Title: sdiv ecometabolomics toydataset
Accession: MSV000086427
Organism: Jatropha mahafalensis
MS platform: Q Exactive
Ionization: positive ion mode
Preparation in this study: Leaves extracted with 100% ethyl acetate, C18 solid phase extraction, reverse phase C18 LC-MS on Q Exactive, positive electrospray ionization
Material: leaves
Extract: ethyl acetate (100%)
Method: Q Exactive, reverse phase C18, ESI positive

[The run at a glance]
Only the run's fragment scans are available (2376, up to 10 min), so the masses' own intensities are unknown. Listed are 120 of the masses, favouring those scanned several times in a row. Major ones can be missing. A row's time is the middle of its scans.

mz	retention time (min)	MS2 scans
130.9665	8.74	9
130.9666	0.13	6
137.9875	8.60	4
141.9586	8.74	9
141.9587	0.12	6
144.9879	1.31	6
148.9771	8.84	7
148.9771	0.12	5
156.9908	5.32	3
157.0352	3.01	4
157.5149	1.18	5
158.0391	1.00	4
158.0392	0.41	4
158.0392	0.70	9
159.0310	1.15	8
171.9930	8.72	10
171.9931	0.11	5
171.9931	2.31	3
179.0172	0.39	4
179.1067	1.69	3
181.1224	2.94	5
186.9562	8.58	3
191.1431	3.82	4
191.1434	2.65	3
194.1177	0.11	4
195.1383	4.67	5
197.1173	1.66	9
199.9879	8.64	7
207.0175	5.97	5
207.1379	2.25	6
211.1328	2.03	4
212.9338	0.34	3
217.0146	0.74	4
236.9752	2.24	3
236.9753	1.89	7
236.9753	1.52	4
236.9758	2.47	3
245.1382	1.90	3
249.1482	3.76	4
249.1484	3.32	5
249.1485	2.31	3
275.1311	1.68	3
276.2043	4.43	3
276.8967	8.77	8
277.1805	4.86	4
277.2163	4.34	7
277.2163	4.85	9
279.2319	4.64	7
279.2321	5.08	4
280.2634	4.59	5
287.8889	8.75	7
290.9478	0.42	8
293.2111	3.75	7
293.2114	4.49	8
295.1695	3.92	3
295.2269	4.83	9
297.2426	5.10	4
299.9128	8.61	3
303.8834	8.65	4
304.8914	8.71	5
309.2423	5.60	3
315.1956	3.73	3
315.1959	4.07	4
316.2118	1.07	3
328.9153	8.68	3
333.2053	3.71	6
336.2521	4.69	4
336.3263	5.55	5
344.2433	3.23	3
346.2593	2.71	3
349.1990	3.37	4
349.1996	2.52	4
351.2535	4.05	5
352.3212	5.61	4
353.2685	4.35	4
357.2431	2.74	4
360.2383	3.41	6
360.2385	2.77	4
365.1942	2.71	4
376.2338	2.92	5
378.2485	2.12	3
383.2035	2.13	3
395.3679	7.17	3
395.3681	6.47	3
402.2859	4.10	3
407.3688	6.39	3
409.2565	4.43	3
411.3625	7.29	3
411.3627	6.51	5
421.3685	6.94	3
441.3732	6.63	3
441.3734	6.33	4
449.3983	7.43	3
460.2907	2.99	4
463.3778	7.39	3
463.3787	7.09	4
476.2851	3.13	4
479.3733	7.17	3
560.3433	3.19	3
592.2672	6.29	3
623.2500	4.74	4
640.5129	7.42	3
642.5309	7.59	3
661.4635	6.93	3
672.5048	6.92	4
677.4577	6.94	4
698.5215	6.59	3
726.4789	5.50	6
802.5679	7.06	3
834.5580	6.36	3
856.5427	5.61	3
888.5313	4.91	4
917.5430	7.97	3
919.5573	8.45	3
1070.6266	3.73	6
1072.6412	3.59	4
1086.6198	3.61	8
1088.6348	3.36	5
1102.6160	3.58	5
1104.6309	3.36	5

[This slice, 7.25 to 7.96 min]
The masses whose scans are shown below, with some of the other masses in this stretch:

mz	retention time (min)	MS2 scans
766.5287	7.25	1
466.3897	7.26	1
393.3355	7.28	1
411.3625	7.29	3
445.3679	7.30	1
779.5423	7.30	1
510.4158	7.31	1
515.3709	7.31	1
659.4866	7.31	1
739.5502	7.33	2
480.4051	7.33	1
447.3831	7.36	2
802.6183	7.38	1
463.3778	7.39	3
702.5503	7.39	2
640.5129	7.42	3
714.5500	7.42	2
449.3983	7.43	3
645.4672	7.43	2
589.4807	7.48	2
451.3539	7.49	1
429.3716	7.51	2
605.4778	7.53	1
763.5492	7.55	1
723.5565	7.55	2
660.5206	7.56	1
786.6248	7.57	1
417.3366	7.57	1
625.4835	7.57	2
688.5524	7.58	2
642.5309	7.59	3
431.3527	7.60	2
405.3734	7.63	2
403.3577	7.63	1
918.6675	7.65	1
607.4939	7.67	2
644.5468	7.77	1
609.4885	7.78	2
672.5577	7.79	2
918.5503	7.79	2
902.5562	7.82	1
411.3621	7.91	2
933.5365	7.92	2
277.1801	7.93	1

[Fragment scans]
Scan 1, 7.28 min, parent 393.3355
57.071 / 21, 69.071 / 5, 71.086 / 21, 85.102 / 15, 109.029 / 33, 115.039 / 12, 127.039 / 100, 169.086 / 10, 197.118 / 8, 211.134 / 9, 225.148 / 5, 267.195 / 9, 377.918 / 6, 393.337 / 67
The ion is C25H45O3+.

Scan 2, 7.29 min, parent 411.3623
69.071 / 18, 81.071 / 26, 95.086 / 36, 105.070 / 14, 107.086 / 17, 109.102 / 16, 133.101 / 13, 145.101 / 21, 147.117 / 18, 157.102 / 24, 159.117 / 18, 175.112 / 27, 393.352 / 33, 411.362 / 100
The ion is C29H47O+.

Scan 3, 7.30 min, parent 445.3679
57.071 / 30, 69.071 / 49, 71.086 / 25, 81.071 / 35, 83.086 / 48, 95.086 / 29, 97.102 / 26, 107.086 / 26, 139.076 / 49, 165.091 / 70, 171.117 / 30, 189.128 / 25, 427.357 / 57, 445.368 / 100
The ion is C29H49O3+.

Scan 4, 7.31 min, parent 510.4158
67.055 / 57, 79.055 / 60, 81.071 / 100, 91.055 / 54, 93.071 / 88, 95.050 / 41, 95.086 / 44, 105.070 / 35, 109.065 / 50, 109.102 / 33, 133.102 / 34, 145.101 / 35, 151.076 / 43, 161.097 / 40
Best ion formula, uncertain: C30H56NO5+.

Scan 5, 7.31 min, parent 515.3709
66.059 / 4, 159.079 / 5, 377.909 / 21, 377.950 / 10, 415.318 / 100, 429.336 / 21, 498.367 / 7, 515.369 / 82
Formula candidates: C30H52NaO5+ 0.09.

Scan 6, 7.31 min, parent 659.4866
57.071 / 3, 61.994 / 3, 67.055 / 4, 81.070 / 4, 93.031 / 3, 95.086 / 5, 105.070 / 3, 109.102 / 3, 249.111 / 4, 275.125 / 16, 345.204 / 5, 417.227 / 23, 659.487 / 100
Formula candidates: C38H68NaO7+ 0.50. By mass alone: 109.102 C8H13+, 105.070 C8H9+, 95.086 C7H11+, 81.070 C6H9+, 67.055 C5H7+.

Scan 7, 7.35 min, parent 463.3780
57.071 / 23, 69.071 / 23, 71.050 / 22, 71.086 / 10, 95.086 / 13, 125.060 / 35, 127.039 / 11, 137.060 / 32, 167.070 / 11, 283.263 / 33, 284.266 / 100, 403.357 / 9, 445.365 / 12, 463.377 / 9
Best ion formula, uncertain: C29H51O4+.

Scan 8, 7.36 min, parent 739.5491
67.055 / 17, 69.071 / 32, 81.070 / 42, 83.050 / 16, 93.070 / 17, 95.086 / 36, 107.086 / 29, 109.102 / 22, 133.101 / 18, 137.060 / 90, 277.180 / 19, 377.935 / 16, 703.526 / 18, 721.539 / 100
Best ion formula, uncertain: C46H75O7+.

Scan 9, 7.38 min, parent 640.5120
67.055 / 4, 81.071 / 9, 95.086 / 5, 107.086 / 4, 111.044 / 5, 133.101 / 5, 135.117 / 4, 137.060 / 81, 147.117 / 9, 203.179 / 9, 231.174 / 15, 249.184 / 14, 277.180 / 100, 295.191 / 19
Fragment formulas: 295.191 C17H27O4+, 277.180 C17H25O3+, 231.174 C16H23O+, 203.179 C15H23+, 137.060 C8H9O2+, 81.071 C6H9+. Ion C37H70NO7+, likely [M+NH4]+ of C37H66O7; structure open.
Possible structures for C37H66O7 [M+NH4]+ (probability):
Bullatacin, CCCCCCCCCCC(O)C1CCC(C2CCC(C(O)CCCCCCCCCCC(O)CC3=CC(C)OC3=O)O2)O1: 0.12
Bullatacinone, CCCCCCCCCCC(O)C1CCC(C2CCC(C(O)CCCCCCCCCCC3CC(CC(C)=O)C(=O)O3)O2)O1: 0.06
CCCCCCCCCCC(O)C1CCC(C2CC(O)C(C(O)CCCCCCCCCCCCC3=CC(C)OC3=O)O2)O1: 0.04
CCCCCCCCCCCCC(O)C1CCC(C(O)CC(O)CCCCCCCCCC(=O)CCC2=CC(C)OC2=O)O1: 0.03
none of these: 0.75

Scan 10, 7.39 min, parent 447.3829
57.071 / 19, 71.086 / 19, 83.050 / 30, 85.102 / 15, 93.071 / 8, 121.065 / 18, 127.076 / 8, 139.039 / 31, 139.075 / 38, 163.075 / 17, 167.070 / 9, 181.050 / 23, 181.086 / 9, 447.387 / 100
Ion C29H51O3+, likely [M+H]+ of C29H50O3; structure open. This scan alone may not settle the call.

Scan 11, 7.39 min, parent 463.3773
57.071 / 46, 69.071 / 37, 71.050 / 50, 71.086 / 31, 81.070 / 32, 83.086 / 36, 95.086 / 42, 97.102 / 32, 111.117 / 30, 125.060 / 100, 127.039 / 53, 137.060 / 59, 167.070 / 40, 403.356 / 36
Ion C29H51O4+, likely [M+H]+ of C29H50O4; structure open.
Possible structures for C29H50O4 [M+H]+ (probability):
Alpha-Tocospiro A, CC(=O)C1(O)C(C)=C(C)C(=O)C12CCC(C)(CCCC(C)CCCC(C)CCCC(C)C)O2: 0.25
CC(=O)C12OC(C)(CCCC(C)CCCC(C)CCCC(C)C)CCC1(O)C(=O)C(C)=C2C: 0.18
CC1=C(C)C(=O)C2(CCC(C)(O)CCCC(C)CCCC(C)CCCC(C)C)OC2(C)C1=O: 0.15
none of these: 0.42

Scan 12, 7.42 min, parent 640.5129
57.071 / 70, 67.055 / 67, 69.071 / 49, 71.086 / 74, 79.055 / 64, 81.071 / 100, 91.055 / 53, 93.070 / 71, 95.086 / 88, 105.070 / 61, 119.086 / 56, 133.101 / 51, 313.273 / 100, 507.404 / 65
Assigned ions: 313.273 C19H37O3+, 81.071 C6H9+. Best ion formula, uncertain: C37H70NO7+.

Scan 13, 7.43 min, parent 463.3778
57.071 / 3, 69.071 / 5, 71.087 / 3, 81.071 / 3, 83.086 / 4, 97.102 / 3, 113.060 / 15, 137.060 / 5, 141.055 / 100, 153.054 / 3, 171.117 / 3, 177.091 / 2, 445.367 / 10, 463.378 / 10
Ion C29H51O4+, likely [M+H]+ of C29H50O4; structure open.
Possible structures for C29H50O4 [M+H]+ (probability):
Alpha-Tocospiro A, CC(=O)C1(O)C(C)=C(C)C(=O)C12CCC(C)(CCCC(C)CCCC(C)CCCC(C)C)O2: 0.13
CC(=O)C12OC(C)(CCCC(C)CCCC(C)CCCC(C)C)CCC1(O)C(=O)C(C)=C2C: 0.10
none of these: 0.77

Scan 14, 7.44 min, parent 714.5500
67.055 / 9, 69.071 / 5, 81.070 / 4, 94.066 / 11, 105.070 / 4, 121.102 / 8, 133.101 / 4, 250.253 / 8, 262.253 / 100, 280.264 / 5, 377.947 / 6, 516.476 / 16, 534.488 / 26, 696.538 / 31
Assigned product ions: 534.488 C34H64NO3+, 262.253 C18H32N+. A weak lead: HexCer 34:2;O3, C40H75NO9, [M+H]+.

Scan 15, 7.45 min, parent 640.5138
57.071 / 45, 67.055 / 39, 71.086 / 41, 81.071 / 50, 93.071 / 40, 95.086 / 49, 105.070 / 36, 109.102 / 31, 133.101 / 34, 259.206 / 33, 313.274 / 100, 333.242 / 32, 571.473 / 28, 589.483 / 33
Assigned product ions: 313.274 C19H37O3+, 95.086 C7H11+, 81.071 C6H9+, 57.071 C4H9+. Ion C37H70NO7+, likely [M+NH4]+ of C37H66O7; structure open.

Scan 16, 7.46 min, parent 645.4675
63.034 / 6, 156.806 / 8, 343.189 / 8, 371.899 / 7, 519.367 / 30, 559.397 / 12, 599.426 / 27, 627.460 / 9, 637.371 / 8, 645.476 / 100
Appears at about the same time as scan 9, and together they fit one molecule, C37H66O7, as [M+NH4]+ there and [M+Na]+ here. That would make the ion C37H66NaO7+.

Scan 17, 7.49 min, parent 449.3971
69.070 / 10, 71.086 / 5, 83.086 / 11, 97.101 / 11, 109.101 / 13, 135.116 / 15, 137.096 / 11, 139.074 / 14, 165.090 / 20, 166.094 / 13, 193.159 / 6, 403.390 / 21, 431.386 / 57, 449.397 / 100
Precursor loses H2O to 431.386. By mass alone: 109.101 C8H13+, 97.101 C7H13+, 83.086 C6H11+, 71.086 C5H11+, 69.070 C5H9+.

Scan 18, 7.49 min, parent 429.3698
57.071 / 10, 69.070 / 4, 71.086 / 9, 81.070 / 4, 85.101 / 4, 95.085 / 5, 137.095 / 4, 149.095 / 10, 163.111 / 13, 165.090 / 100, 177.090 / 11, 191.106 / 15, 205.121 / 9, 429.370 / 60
By mass alone: 95.085 C7H11+, 71.086 C5H11+, 57.071 C4H9+.

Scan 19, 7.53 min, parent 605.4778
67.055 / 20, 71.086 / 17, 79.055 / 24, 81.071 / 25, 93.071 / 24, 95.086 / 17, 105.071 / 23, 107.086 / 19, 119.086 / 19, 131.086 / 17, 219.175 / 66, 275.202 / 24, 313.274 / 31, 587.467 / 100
Best ion formula, uncertain: C37H65O6+. This scan alone may not settle the call.

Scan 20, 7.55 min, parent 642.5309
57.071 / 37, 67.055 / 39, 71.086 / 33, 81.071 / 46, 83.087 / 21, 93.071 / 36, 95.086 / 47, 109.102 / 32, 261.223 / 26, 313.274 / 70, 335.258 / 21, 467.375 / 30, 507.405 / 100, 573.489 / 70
Formula candidates: C37H72NO7+ 0.87. By mass alone: 95.086 C7H11+, 93.071 C7H9+, 81.071 C6H9+, 67.055 C5H7+, 57.071 C4H9+.

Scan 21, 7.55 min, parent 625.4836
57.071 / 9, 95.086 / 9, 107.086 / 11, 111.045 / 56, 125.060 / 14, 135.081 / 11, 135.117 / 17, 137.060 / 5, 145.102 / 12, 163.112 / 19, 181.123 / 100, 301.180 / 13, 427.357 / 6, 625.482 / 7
Best ion formula, uncertain: C40H65O5+. This scan alone may not settle the call.

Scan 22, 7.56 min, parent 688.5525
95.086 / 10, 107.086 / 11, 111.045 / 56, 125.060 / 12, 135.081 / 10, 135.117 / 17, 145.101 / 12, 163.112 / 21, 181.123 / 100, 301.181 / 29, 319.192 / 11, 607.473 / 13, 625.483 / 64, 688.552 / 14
Formula candidates: C42H74NO6+ 0.82. The first would be C42H70O6 as [M+NH4]+. By mass alone: 145.101 C11H13+, 135.117 C10H15+, 111.045 C6H7O2+, 107.086 C8H11+, 95.086 C7H11+.

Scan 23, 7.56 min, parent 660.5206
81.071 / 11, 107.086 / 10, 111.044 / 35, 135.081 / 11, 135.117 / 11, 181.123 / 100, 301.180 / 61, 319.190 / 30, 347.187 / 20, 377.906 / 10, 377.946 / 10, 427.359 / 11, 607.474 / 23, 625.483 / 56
Best ion formula, uncertain: C40H70NO6+.
Possible structures for C40H66O6 [M+NH4]+ (probability):
Cc1c(C)c2c(c(C)c1OCC(=O)CC(CCC(=O)C(C)C)C(=O)O)CCC(C)(CCCC(C)CCCC(C)CCCC(C)C)O2: 0.11
none of these: 0.89

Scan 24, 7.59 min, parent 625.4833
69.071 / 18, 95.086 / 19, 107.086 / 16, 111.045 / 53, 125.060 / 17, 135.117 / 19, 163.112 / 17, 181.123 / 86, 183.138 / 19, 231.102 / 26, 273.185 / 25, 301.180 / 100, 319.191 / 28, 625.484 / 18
The ion is C40H65O5+. This scan alone may not settle the call.

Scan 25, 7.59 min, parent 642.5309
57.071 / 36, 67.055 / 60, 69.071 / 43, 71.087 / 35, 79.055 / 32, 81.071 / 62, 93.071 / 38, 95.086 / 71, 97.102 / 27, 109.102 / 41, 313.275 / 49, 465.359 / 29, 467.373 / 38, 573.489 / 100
Best ion formula, uncertain: C37H72NO7+. Another ion of the same compound would help confirm this.

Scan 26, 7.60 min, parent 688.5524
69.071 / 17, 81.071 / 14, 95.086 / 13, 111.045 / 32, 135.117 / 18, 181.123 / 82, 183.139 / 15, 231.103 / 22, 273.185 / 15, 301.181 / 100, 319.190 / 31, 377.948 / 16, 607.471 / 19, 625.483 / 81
Formula candidates: C42H74NO6+ 0.74. The first would be C42H70O6 as [M+NH4]+. By mass alone: 135.117 C10H15+, 111.045 C6H7O2+, 95.086 C7H11+, 81.071 C6H9+, 69.071 C5H9+.

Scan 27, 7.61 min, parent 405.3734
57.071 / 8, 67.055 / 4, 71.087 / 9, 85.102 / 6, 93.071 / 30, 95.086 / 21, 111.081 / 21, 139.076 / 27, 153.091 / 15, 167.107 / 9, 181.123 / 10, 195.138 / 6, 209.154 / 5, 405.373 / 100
Formula candidates: C27H49O2+ 0.90. By mass alone: 111.081 C7H11O+, 95.086 C7H11+, 93.071 C7H9+, 85.102 C6H13+, 71.087 C5H11+.

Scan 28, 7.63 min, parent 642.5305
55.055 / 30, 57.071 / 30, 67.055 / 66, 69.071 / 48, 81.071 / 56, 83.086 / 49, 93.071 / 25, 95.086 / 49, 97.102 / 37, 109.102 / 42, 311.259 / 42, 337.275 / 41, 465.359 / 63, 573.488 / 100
Best ion formula, uncertain: C37H72NO7+.

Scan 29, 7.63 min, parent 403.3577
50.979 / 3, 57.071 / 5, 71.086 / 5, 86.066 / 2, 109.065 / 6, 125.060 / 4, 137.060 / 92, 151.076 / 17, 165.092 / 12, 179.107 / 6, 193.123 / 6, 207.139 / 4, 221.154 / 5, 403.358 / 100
Best ion formula, uncertain: C27H47O2+. This scan alone may not settle the call.

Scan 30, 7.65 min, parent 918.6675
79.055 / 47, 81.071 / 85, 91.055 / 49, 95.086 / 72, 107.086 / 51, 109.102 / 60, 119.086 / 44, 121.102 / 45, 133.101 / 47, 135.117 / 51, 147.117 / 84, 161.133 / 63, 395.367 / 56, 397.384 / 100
By mass alone: 161.133 C12H17+, 147.117 C11H15+, 109.102 C8H13+, 95.086 C7H11+, 81.071 C6H9+.

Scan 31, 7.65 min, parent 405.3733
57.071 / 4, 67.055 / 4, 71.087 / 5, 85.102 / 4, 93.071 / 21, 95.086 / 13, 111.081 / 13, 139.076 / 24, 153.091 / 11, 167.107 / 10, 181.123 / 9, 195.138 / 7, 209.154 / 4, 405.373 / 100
Best ion formula, uncertain: C27H49O2+. This scan alone may not settle the call.

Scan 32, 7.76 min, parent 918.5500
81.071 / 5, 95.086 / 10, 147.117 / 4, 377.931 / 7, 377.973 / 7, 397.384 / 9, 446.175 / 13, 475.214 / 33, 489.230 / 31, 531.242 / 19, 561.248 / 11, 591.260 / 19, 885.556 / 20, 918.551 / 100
By mass alone: 147.117 C11H15+, 95.086 C7H11+, 81.071 C6H9+.

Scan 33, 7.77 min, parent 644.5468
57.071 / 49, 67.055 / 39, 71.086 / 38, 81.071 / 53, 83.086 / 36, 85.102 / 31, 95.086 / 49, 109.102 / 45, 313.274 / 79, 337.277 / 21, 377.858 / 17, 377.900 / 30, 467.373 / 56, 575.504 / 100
Assigned product ions: 313.274 C19H37O3+, 95.086 C7H11+, 81.071 C6H9+, 57.071 C4H9+. The ion is C37H74NO7+.

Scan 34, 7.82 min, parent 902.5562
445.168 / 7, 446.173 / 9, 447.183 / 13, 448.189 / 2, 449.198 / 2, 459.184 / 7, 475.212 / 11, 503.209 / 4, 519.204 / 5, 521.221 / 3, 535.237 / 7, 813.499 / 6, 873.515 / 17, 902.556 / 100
Best ion formula, uncertain: C55H73N4O7+. The selected precursor is its M+1 isotope peak.

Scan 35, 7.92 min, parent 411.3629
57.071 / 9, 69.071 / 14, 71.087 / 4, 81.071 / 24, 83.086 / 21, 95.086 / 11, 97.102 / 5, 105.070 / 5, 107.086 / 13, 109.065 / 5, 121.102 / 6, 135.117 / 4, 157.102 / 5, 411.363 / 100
The ion is C29H47O+. This scan alone may not settle the call.
Possible structures for C29H46O [M+H]+ (probability):
CCC(CCC(C)C1CCC2C3CC=C4CC(=O)C=CC4(C)C3CCC12C)C(C)C: 0.13
Stigmasta-3,5-dien-7-one, CCC(CCC(C)C1CCC2C3C(=O)C=C4C=CCCC4(C)C3CCC12C)C(C)C: 0.09
none of these: 0.78

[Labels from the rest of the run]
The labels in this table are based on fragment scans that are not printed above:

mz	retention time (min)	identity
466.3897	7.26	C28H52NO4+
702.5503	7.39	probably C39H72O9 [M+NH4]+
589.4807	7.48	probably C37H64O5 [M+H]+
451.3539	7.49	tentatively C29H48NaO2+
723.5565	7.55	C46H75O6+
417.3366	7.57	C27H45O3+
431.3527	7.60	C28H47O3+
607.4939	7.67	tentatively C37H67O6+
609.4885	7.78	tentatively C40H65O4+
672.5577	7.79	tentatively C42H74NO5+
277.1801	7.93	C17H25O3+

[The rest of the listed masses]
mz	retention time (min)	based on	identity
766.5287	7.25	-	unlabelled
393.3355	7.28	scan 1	C25H45O3+
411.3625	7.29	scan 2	C29H47O+
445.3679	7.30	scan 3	C29H49O3+
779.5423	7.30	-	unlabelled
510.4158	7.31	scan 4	tentatively C30H56NO5+
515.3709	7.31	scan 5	unlabelled
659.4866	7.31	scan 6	unlabelled
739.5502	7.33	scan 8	tentatively C46H75O7+
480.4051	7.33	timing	probably [M+NH4]+ of the molecule that gives 463.3778 (C29H50O4)
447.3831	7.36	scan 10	probably C29H50O3 [M+H]+
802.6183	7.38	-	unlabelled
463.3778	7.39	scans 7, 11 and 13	probably C29H50O4 [M+H]+
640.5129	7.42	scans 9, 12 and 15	probably C37H66O7 [M+NH4]+
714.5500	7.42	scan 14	tentatively HexCer 34:2;O3, C40H75NO9 [M+H]+
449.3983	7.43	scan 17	unlabelled
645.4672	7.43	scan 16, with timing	probably [M+Na]+ of the molecule that gives 640.5129 (C37H66O7)
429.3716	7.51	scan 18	unlabelled
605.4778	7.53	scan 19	tentatively C37H65O6+
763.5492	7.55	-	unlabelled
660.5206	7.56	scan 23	tentatively C40H70NO6+
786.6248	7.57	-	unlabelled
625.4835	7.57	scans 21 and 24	tentatively C40H65O5+
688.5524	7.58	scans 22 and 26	unlabelled
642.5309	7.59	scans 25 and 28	tentatively C37H72NO7+
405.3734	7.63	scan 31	tentatively C27H49O2+
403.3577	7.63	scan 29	tentatively C27H47O2+
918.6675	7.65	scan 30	unlabelled
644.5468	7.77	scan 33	C37H74NO7+
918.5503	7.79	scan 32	unlabelled
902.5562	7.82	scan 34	perhaps an isotope peak of C55H73N4O7+
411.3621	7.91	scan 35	probably C29H47O+
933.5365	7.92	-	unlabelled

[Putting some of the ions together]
- At 7.39 min, 2 masses probably come from one molecule, C29H50O4: 463.3778 [M+H]+ and 480.4051 [M+NH4]+.
- At 7.42 min, 2 masses probably come from one molecule, C37H66O7: 640.5129 [M+NH4]+ and 645.4672 [M+Na]+.